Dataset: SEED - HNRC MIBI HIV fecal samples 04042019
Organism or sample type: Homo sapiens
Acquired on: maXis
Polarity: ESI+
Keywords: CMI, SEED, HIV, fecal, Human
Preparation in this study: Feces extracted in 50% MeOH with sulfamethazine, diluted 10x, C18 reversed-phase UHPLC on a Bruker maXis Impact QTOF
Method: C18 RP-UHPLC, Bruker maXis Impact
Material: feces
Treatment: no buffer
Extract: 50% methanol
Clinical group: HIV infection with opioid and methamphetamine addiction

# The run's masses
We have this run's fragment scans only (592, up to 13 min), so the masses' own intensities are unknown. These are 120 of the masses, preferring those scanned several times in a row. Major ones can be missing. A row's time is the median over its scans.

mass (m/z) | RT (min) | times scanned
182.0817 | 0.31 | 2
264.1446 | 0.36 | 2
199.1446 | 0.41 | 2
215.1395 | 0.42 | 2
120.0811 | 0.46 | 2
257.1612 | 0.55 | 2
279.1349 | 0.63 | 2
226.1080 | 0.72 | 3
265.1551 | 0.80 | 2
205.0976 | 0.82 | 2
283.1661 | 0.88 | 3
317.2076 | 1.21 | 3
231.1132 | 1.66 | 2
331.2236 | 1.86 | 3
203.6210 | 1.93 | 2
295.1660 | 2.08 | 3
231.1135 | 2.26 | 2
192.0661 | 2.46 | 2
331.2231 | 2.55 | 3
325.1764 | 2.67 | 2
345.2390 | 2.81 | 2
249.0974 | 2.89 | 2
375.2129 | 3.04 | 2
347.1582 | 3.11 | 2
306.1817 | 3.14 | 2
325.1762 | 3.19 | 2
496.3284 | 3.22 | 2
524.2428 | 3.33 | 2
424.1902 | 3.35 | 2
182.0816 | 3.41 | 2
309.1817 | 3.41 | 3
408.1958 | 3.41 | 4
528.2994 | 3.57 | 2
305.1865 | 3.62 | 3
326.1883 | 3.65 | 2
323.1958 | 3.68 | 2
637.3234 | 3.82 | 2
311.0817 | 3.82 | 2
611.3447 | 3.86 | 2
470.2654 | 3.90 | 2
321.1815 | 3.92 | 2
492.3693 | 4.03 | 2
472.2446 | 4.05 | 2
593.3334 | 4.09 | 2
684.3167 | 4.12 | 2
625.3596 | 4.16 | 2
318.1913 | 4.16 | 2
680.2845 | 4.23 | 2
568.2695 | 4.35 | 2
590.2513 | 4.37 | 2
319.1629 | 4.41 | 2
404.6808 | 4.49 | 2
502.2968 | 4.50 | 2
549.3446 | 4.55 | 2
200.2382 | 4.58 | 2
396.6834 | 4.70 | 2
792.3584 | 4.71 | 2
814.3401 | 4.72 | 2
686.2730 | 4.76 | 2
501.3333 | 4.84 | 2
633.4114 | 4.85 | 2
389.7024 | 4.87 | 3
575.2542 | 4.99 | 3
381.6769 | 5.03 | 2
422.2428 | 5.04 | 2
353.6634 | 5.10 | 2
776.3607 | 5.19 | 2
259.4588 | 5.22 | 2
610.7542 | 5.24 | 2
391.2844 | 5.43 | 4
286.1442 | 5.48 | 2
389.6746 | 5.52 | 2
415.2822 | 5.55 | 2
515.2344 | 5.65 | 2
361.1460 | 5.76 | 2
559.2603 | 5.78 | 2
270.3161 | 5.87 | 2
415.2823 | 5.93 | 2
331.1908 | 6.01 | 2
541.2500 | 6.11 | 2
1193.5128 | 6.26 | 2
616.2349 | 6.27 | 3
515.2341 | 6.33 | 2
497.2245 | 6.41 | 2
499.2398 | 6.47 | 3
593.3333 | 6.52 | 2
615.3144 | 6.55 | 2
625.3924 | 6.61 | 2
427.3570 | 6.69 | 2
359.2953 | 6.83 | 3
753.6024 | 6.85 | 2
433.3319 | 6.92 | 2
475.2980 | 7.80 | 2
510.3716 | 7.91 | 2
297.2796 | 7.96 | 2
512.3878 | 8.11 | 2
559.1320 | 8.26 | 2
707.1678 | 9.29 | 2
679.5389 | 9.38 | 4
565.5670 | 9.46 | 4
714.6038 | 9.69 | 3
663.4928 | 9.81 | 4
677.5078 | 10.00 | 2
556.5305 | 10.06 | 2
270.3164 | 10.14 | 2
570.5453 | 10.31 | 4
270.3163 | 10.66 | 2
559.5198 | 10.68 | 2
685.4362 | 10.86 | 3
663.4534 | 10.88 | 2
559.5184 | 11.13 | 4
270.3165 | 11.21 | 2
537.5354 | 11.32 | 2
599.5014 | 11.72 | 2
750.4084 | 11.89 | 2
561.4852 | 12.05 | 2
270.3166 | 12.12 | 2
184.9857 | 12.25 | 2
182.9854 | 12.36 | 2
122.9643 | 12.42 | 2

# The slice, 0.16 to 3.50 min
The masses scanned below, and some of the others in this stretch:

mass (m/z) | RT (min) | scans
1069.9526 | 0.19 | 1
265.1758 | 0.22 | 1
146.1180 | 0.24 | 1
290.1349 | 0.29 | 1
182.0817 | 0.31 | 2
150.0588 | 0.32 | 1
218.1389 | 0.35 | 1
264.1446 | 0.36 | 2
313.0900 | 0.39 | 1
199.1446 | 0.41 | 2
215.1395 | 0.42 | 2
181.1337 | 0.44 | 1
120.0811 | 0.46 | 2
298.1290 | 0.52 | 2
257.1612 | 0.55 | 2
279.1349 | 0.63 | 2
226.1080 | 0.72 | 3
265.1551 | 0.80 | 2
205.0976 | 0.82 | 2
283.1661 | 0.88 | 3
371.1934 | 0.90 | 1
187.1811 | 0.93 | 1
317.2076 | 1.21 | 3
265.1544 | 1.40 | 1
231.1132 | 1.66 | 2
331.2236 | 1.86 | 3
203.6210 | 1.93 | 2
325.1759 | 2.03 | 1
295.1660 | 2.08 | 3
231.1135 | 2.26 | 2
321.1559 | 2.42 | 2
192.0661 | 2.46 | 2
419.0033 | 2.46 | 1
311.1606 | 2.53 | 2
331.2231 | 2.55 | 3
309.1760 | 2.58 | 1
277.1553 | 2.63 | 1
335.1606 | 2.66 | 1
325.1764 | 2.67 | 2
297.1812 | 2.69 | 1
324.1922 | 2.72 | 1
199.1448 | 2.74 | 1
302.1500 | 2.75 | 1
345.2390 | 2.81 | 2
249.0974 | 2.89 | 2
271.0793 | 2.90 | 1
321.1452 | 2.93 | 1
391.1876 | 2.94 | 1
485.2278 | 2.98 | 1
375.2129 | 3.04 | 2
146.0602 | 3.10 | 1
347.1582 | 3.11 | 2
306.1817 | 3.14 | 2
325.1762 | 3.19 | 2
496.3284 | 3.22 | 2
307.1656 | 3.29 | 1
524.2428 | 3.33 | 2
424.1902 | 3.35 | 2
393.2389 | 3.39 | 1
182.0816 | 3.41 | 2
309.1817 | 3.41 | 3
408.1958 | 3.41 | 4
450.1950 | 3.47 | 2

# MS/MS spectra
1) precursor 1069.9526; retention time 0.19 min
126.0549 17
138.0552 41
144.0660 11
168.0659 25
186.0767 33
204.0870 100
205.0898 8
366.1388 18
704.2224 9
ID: Low-mass fragments fit 168.0659 C8H10NO3+, 144.0660 C6H10NO3+, 138.0552 C7H8NO2+.

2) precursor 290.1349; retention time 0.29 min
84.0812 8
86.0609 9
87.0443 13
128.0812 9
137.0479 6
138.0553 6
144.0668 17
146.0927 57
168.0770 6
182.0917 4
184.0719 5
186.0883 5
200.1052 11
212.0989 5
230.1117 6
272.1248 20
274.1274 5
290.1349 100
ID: Best ion formula, uncertain: C11H20N3O6+. Estimated probability 0.63.
Fragment ions: m/z 84.0812 C5H10N+; m/z 86.0609 C4H8NO+; m/z 87.0443 C4H7O2+; m/z 128.0812 C5H10N3O+ (C6H10O5 lost); m/z 137.0479 C7H7NO2+•; m/z 138.0553 C7H8NO2+ (C4H12N2O4 lost); m/z 146.0927 C5H12N3O2+ (C6H8O4 lost); m/z 168.0770 C7H10N3O2+ (C4H10O4 lost); m/z 182.0917 C8H12N3O2+ (C3H8O4 lost); m/z 184.0719 C7H10N3O3+ (C4H10O3 lost); m/z 186.0883 C7H12N3O3+ (C4H8O3 lost); m/z 272.1248 C11H18N3O5+ (H2O lost); m/z 290.1349 precursor

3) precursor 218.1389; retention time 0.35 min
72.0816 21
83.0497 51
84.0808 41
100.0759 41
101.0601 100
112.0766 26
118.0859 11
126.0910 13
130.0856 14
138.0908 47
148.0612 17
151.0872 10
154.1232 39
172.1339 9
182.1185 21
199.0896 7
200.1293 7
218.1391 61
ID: Composition C10H20NO4+; not identified further. Estimated probability 1.00.
Fragment ions: m/z 72.0816 C4H10N+ (C6H10O4 lost); m/z 83.0497 C5H7O+ (C5H13NO3 lost); m/z 84.0808 C5H10N+ (C5H10O4 lost); m/z 100.0759 C5H10NO+ (C5H10O3 lost); m/z 101.0601 C5H9O2+ (C5H11NO2 lost); m/z 112.0766 C6H10NO+ (C4H10O3 lost); m/z 118.0859 C5H12NO2+ (C5H8O2 lost); m/z 126.0910 C7H12NO+ (C3H8O3 lost); m/z 130.0856 C6H12NO2+ (C4H8O2 lost); m/z 138.0908 C8H12NO+; m/z 148.0612 C5H10NO4+ (C5H10 lost); m/z 154.1232 C9H16NO+ (CH2O2 + H2O lost); m/z 172.1339 C9H18NO2+ (CH2O2 lost); m/z 182.1185 C10H16NO2+ (2 H2O lost); m/z 200.1293 C10H18NO3+ (H2O lost); m/z 218.1391 precursor

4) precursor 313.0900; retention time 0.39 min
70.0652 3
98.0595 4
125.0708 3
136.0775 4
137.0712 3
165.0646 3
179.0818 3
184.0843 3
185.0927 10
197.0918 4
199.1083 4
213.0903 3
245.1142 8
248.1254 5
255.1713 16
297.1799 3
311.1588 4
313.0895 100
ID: Low-mass fragments fit 137.0712 C7H9N2O+, 70.0652 C4H8N+.

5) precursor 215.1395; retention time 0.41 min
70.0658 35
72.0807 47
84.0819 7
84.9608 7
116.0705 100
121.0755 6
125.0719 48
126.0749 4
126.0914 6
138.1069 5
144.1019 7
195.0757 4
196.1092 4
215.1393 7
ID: C10H19N2O3+; most likely C10H18N2O3 as [M+H]+. No structure assigned. Estimated probability 0.97.
Fragment ions: m/z 70.0658 C4H8N+ (C6H11NO3 lost); m/z 72.0807 C4H10N+ (C6H9NO3 lost); m/z 116.0705 C5H10NO2+ (C5H9NO lost); m/z 121.0755 C7H9N2+; m/z 125.0719 C6H9N2O+ (C4H10O2 lost); m/z 126.0914 C7H12NO+ (C3H7NO2 lost); m/z 144.1019 C7H14NO2+ (C3H5NO lost); m/z 215.1393 precursor

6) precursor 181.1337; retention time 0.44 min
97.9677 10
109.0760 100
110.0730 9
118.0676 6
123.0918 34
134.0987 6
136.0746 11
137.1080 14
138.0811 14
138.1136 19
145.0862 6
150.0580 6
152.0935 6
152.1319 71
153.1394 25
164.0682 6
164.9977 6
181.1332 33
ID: C10H17N2O+; most likely C10H16N2O as [M+H]+. No structure assigned. Estimated probability 0.87.
Chance of each structure for C10H16N2O [M+H]+: 5-sec-Butyl-3-methoxy-2-methylpyrazine, CCC(C)c1cnc(C)c(OC)n1: 0.13; none of these: 0.87
Fragment ions: m/z 109.0760 C6H9N2+ (C4H8O lost); m/z 123.0918 C7H11N2+ (C3H6O lost); m/z 137.1080 C8H13N2+ (C2H4O lost); m/z 153.1394 C9H17N2+ (CO lost); m/z 181.1332 precursor

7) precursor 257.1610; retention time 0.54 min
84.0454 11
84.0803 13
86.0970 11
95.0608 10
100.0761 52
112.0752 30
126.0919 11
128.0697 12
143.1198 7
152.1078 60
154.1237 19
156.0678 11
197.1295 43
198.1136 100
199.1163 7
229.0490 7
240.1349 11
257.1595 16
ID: C11H21N4O3+; most likely C11H20N4O3 as [M+H]+. No structure assigned. Estimated probability 0.92. Class: Carboxylic acids and derivatives.
Fragment ions: m/z 84.0454 C4H6NO+ (C7H15N3O2 lost); m/z 84.0803 C5H10N+ (C6H11N3O3 lost); m/z 86.0970 C5H12N+ (C6H9N3O3 lost); m/z 95.0608 C5H7N2+ (C6H14N2O3 lost); m/z 100.0761 C5H10NO+ (C6H11N3O2 lost); m/z 112.0752 C6H10NO+ (C5H11N3O2 lost); m/z 126.0919 C7H12NO+ (C4H9N3O2 lost); m/z 152.1078 C9H14NO+ (C2H7N3O2 lost); m/z 154.1237 C9H16NO+ (C2H5N3O2 lost); m/z 156.0678 C10H8N2+•; m/z 197.1295 C10H17N2O2+ (CH4N2O lost); m/z 198.1136 C10H16NO3+ (CH5N3 lost); m/z 240.1349 C11H18N3O3+ (NH3 lost); m/z 257.1595 precursor

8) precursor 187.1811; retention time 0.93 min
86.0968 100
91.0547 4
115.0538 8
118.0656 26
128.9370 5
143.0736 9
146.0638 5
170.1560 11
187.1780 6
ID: C10H23N2O+; most likely C10H22N2O as [M+H]+. No structure assigned. Estimated probability 0.98.
Fragment ions: m/z 86.0968 C5H12N+ (C5H11NO lost); m/z 91.0547 C7H7+

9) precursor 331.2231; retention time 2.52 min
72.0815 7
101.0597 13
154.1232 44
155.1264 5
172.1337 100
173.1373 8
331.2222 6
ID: C16H31N2O5+; most likely C16H30N2O5 as [M+H]+. No structure assigned. Estimated probability 0.96.
Fragment ions: m/z 72.0815 C4H10N+; m/z 101.0597 C5H9O2+; m/z 154.1232 C9H16NO+ (C7H15NO4 lost); m/z 172.1337 C9H18NO2+ (C7H13NO3 lost); m/z 331.2222 precursor

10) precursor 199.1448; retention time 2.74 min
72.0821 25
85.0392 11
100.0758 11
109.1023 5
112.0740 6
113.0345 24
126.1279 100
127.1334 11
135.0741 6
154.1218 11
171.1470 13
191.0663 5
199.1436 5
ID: Best ion formula, uncertain: C10H19N2O2+. Possibly formed in the source. Estimated probability 0.65.
Fragment ions: m/z 85.0392 C3H5N2O+ (C7H14O lost); m/z 100.0758 C5H10NO+ (C5H9NO lost); m/z 109.1023 C8H13+ (C2H6N2O2 lost); m/z 113.0345 C4H5N2O2+ (C6H14 lost); m/z 126.1279 C8H16N+ (C2H3NO2 lost); m/z 199.1436 precursor

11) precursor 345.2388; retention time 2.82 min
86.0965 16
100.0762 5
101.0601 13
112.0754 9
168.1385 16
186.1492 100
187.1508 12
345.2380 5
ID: C17H33N2O5+; most likely C17H32N2O5 as [M+H]+. No structure assigned. Estimated probability 0.79.
Fragment ions: m/z 86.0965 C5H12N+; m/z 100.0762 C5H10NO+; m/z 101.0601 C5H9O2+; m/z 112.0754 C6H10NO+; m/z 168.1385 C10H18NO+ (C7H15NO4 lost); m/z 186.1492 C10H20NO2+ (C7H13NO3 lost); m/z 345.2380 precursor

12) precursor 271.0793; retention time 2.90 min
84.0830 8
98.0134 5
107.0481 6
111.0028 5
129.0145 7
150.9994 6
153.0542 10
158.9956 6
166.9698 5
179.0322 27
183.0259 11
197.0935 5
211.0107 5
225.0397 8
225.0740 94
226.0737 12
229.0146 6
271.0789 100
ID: C10H16NaO7+; most likely C10H16O7 as [M+Na]+. No structure assigned. Another ion of the same compound would help confirm this. Estimated probability 0.90.
Fragment ions: m/z 150.9994 C5H4NaO4+ (C5H12O3 lost); m/z 153.0542 C8H9O3+; m/z 179.0322 C7H8NaO4+ (C3H8O3 lost); m/z 183.0259 C6H8NaO5+ (C4H8O2 lost); m/z 225.0740 C9H14NaO5+ (CH2O2 lost); m/z 271.0789 precursor

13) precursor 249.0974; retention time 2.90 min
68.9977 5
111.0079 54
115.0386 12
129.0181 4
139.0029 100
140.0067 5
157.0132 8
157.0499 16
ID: Elutes with scan 12, and the two masses fit one molecule, C10H16O7, as [M+Na]+ there and [M+H]+ here. So this ion is probably C10H17O7+.

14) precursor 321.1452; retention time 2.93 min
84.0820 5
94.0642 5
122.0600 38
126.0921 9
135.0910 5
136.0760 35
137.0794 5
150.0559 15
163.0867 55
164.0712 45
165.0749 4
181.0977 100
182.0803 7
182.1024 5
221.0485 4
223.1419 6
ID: Best ion formula, uncertain: C16H21N2O5+. This spectrum alone may not be enough to confirm it. Estimated probability 0.65.
Fragment ions: m/z 122.0600 C7H8NO+ (C9H13NO4 lost); m/z 126.0921 C7H12NO+ (C9H9NO4 lost); m/z 135.0910 C8H11N2+ (C8H10O5 lost); m/z 136.0760 C8H10NO+ (C8H11NO4 lost); m/z 150.0559 C8H8NO2+ (C8H13NO3 lost); m/z 163.0867 C9H11N2O+ (C7H10O4 lost); m/z 164.0712 C9H10NO2+ (C7H11NO3 lost); m/z 181.0977 C9H13N2O2+ (C7H8O3 lost)

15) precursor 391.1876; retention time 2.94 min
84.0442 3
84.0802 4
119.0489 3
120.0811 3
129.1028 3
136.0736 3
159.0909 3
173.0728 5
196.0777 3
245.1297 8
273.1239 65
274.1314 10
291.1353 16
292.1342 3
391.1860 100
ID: Mass differences fit C6H10O4 to 245.1297. Low-mass fragments fit 129.1028 C6H13N2O+, 84.0802 C5H10N+.

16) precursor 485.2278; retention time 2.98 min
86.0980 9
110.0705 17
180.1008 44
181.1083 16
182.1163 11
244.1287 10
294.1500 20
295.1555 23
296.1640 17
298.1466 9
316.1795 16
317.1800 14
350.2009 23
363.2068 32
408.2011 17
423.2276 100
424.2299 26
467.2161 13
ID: Mass differences fit H2O to 467.2161.

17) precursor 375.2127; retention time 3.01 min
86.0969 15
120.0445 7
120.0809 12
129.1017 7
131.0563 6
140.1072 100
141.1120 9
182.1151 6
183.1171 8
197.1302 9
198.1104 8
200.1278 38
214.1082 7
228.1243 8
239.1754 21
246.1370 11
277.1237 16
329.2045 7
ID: Best ion formula, uncertain: C17H31N2O7+. This spectrum alone may not be enough to confirm it. Estimated probability 0.60.
Fragment ions: m/z 86.0969 C5H12N+; m/z 120.0445 C7H6NO+; m/z 120.0809 C8H10N+; m/z 129.1017 C6H13N2O+; m/z 140.1072 C8H14NO+; m/z 183.1171 C14H15+; m/z 200.1278 C10H18NO3+ (C7H13NO4 lost); m/z 214.1082 C10H16NO4+ (C7H15NO3 lost); m/z 228.1243 C11H18NO4+ (C6H13NO3 lost); m/z 239.1754 C13H23N2O2+ (C4H8O5 lost); m/z 246.1370 C14H18N2O2+•

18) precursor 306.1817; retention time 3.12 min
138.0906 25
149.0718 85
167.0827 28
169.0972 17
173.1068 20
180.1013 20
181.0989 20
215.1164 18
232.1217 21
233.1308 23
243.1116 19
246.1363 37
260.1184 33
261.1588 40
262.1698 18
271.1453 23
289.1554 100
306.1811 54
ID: Best ion formula, uncertain: C16H24N3O3+. Estimated probability 0.86.
Fragment ions: m/z 138.0906 C8H12NO+ (C8H12N2O2 lost); m/z 149.0718 C8H9N2O+ (C8H15NO2 lost); m/z 167.0827 C8H11N2O2+ (C8H13NO lost); m/z 169.0972 C8H13N2O2+ (C8H11NO lost); m/z 173.1068 C11H13N2+ (C5H11NO3 lost); m/z 180.1013 C10H14NO2+ (C6H10N2O lost); m/z 232.1217 C13H16N2O2+•; m/z 246.1363 C14H18N2O2+•; m/z 271.1453 C16H19N2O2+ (H2O + NH3 lost); m/z 289.1554 C16H21N2O3+ (NH3 lost); m/z 306.1811 precursor

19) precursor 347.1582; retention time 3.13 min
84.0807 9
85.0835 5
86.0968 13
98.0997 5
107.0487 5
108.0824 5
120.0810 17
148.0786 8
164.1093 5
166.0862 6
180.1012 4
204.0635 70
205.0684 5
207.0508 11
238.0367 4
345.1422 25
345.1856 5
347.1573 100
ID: Best ion formula, uncertain: C16H24N2NaO5+. Another ion of the same compound would help confirm this. Estimated probability 0.81.
Fragment ions: m/z 84.0807 C5H10N+; m/z 86.0968 C5H12N+; m/z 107.0487 C7H7O+; m/z 120.0810 C8H10N+; m/z 166.0862 C9H12NO2+ (C7H12NNaO3 lost); m/z 180.1012 C10H14NO2+ (C6H10NNaO3 lost); m/z 204.0635 C9H11NNaO3+ (C7H13NO2 lost); m/z 207.0508 C8H10NNaO4+•; m/z 347.1573 precursor

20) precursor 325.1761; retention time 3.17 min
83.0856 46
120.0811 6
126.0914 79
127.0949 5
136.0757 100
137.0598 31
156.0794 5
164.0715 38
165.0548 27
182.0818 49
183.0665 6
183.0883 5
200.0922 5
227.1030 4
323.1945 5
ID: Best ion formula, uncertain: C16H25N2O5+. Estimated probability 0.58.
Fragment ions: m/z 83.0856 C6H11+; m/z 120.0811 C8H10N+; m/z 126.0914 C7H12NO+ (C9H13NO4 lost); m/z 136.0757 C8H10NO+ (C8H15NO4 lost); m/z 137.0598 C8H9O2+ (C8H16N2O3 lost); m/z 164.0715 C9H10NO2+ (C7H15NO3 lost); m/z 165.0548 C9H9O3+ (C7H16N2O2 lost); m/z 182.0818 C9H12NO3+ (C7H13NO2 lost); m/z 200.0922 C9H14NO4+ (C7H11NO lost); m/z 227.1030 C10H15N2O4+ (C6H10O lost)

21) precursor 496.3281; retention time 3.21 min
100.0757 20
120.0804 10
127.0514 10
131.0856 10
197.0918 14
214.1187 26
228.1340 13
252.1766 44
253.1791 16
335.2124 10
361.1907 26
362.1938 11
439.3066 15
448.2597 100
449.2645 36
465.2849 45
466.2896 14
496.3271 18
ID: Best ion formula, uncertain: C28H42N5O3+.

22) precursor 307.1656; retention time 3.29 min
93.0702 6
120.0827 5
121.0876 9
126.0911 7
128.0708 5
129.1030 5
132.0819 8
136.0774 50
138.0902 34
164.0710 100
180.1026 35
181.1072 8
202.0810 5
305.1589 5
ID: Composition C16H23N2O4+; not identified further. This scan alone may not settle the call. Estimated probability 0.97.
Fragment ions: m/z 93.0702 C7H9+; m/z 126.0911 C7H12NO+ (C9H11NO3 lost); m/z 128.0708 C6H10NO2+ (C10H13NO2 lost); m/z 129.1030 C6H13N2O+ (C10H10O3 lost); m/z 132.0819 C9H10N+ (C7H13NO4 lost); m/z 164.0710 C9H10NO2+ (C7H13NO2 lost); m/z 180.1026 C10H14NO2+ (C6H9NO2 lost)

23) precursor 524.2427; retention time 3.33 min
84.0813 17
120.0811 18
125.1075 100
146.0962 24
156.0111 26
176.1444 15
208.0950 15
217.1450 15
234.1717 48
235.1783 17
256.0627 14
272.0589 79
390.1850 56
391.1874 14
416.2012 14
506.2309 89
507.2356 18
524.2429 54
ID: Best ion formula, uncertain: C25H38N3O7S+. Estimated probability 0.69.
Fragment ions: m/z 84.0813 C5H10N+; m/z 120.0811 C8H10N+; m/z 125.1075 C7H13N2+; m/z 146.0962 C10H12N+; m/z 156.0111 C6H6NO2S+; m/z 176.1444 C12H18N+; m/z 272.0589 C11H14NO5S+; m/z 390.1850 C20H28N3O3S+ (C5H10O4 lost); m/z 416.2012 C22H30N3O3S+ (C3H8O4 lost); m/z 506.2309 C25H36N3O6S+ (H2O lost); m/z 524.2429 precursor

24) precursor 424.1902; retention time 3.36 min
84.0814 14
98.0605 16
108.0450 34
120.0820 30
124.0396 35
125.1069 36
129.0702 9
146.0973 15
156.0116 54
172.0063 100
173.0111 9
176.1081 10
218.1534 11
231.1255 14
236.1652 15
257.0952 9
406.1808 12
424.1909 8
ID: Best ion formula, uncertain: C20H30N3O5S+. Estimated probability 0.72. Class: Benzene and substituted derivatives.
Fragment ions: m/z 84.0814 C5H10N+; m/z 98.0605 C5H8NO+; m/z 108.0450 C6H6NO+; m/z 124.0396 C6H6NO2+; m/z 125.1069 C7H13N2+; m/z 129.0702 C10H9+; m/z 146.0973 C10H12N+; m/z 156.0116 C6H6NO2S+; m/z 172.0063 C6H6NO3S+; m/z 176.1081 C11H14NO+; m/z 218.1534 C14H20NO+; m/z 231.1255 C14H17NO2+•; m/z 236.1652 C14H22NO2+ (C6H8N2O3S lost); m/z 257.0952 C11H17N2O3S+ (C9H13NO2 lost); m/z 406.1808 C20H28N3O4S+ (H2O lost); m/z 424.1909 precursor

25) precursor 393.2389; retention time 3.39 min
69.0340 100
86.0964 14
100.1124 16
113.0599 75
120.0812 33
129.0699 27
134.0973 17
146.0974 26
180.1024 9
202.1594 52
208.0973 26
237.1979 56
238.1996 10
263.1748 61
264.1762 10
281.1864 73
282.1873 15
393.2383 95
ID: Tentatively CC(C)CNCC(O)C(Cc1ccccc1)NC(=O)OC1COC2OCCC12 (C21H32N2O5, [M+H]+). Estimated probability 0.56. Class: Benzene and substituted derivatives.
Chance of each structure for C21H32N2O5 [M+H]+: CC(C)CNCC(O)C(Cc1ccccc1)NC(=O)OC1COC2OCCC12: 0.56; none of these: 0.44
Fragment ions: m/z 69.0340 C4H5O+; m/z 86.0964 C5H12N+; m/z 100.1124 C6H14N+; m/z 113.0599 C6H9O2+; m/z 120.0812 C8H10N+; m/z 129.0699 C10H9+; m/z 134.0973 C9H12N+; m/z 146.0974 C10H12N+; m/z 180.1024 C10H14NO2+; m/z 202.1594 C14H20N+ (C7H13NO5 lost); m/z 208.0973 C11H14NO3+ (C10H19NO2 lost); m/z 263.1748 C15H23N2O2+ (C6H10O3 lost); m/z 281.1864 C15H25N2O3+ (C6H8O2 lost); m/z 393.2383 precursor

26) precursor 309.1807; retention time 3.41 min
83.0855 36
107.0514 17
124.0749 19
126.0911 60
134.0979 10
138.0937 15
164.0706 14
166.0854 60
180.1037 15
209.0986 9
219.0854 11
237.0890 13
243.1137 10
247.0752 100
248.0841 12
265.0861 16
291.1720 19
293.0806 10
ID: Composition C16H25N2O4+; not identified further. This scan alone may not settle the call.

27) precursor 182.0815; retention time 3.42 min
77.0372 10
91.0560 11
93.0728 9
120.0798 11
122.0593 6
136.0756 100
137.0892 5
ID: C9H12NO3+; most likely C9H11NO3 as [M+H]+. No structure assigned. Estimated probability 0.98.
Chance of each structure for C9H11NO3 [M+H]+: 3-Hydroxyphenylalanine, NC(Cc1cccc(O)c1)C(=O)O: 0.29; Tyrosine, NC(Cc1ccc(O)cc1)C(=O)O: 0.03; none of these: 0.68
Fragment ions: m/z 122.0593 C7H8NO+ (C2H4O2 lost); m/z 136.0756 C8H10NO+ (CH2O2 lost)

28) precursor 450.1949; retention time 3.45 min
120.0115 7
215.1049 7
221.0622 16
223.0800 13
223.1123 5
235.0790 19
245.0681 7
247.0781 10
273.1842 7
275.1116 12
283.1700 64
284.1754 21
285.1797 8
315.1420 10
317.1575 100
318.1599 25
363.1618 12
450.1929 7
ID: Composition C23H32NO6S+; not identified further. Estimated probability 0.95.
Fragment ions: m/z 120.0115 C3H6NO2S+; m/z 223.0800 C12H15O2S+; m/z 223.1123 C16H15O+; m/z 235.0790 C13H15O2S+; m/z 247.0781 C14H15O2S+; m/z 273.1842 C18H25O2+ (C5H7NO4S lost); m/z 275.1116 C16H19O2S+ (C7H13NO4 lost); m/z 283.1700 C19H23O2+ (C4H9NO4S lost); m/z 315.1420 C19H23O2S+ (C4H9NO4 lost); m/z 317.1575 C19H25O2S+ (C4H7NO4 lost); m/z 363.1618 C20H27O4S+ (C3H5NO2 lost); m/z 450.1929 precursor

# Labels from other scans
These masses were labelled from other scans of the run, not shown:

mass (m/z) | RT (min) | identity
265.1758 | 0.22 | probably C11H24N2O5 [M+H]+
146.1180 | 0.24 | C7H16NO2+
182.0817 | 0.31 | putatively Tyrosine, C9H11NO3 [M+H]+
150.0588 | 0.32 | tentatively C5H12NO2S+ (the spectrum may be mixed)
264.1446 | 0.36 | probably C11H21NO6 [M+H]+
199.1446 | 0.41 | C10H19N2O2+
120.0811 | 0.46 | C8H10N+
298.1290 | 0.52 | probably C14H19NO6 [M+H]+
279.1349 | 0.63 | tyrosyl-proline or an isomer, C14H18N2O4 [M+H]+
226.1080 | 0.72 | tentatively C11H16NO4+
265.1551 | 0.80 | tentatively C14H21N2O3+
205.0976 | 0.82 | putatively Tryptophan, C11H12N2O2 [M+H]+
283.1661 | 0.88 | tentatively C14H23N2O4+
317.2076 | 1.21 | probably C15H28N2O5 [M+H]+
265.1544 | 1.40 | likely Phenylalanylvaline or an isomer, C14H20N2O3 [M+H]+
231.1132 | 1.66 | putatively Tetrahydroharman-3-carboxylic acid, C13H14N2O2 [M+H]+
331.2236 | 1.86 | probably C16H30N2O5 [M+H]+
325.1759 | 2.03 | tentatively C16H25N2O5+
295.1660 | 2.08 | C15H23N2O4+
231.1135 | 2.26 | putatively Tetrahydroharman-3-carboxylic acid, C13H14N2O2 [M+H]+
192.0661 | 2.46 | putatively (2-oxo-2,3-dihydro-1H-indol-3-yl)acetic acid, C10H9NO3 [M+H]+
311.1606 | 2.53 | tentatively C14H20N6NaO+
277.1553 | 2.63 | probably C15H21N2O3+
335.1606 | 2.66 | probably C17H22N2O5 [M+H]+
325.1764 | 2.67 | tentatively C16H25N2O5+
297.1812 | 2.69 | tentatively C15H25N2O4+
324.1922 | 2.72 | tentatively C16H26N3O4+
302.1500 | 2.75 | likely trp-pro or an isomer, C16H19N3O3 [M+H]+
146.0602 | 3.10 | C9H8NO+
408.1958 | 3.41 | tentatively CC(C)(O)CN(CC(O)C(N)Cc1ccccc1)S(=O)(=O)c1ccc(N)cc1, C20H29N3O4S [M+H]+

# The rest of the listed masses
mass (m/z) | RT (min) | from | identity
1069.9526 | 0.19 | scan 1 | unassigned
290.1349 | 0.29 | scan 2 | tentatively C11H20N3O6+
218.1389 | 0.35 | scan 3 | C10H20NO4+
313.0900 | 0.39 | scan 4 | unassigned
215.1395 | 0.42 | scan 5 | probably C10H18N2O3 [M+H]+
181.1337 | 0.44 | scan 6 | probably C10H16N2O [M+H]+
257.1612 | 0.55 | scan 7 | probably C11H20N4O3 [M+H]+
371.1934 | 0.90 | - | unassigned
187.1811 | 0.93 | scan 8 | probably C10H22N2O [M+H]+
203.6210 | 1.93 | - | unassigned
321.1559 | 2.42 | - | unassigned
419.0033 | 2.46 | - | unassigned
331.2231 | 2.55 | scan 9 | probably C16H30N2O5 [M+H]+
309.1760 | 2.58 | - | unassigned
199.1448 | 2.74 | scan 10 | tentatively C10H19N2O2+
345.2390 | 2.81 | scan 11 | probably C17H32N2O5 [M+H]+
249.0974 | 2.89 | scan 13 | probably C10H16O7 [M+H]+ (the spectrum may be mixed)
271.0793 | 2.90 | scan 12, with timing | probably [M+Na]+ of the molecule that gives 249.0974 (C10H16O7)
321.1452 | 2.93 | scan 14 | tentatively C16H21N2O5+
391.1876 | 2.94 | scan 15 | unassigned
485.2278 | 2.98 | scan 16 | unassigned
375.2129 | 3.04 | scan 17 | tentatively C17H31N2O7+
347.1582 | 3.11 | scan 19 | tentatively C16H24N2NaO5+
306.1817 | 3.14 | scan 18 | tentatively C16H24N3O3+
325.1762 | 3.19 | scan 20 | tentatively C16H25N2O5+
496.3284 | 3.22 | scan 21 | tentatively C28H42N5O3+
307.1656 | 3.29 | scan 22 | probably C16H23N2O4+
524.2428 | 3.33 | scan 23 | tentatively C25H38N3O7S+
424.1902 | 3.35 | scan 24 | tentatively C20H30N3O5S+
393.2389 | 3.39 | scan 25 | tentatively CC(C)CNCC(O)C(Cc1ccccc1)NC(=O)OC1COC2OCCC12, C21H32N2O5 [M+H]+
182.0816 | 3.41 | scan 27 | probably C9H11NO3 [M+H]+
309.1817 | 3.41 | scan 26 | probably C16H25N2O4+
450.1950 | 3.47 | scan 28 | C23H32NO6S+

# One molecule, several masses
- At 2.89 min, 2 masses probably come from one molecule, C10H16O7: 249.0974 [M+H]+ and 271.0793 [M+Na]+.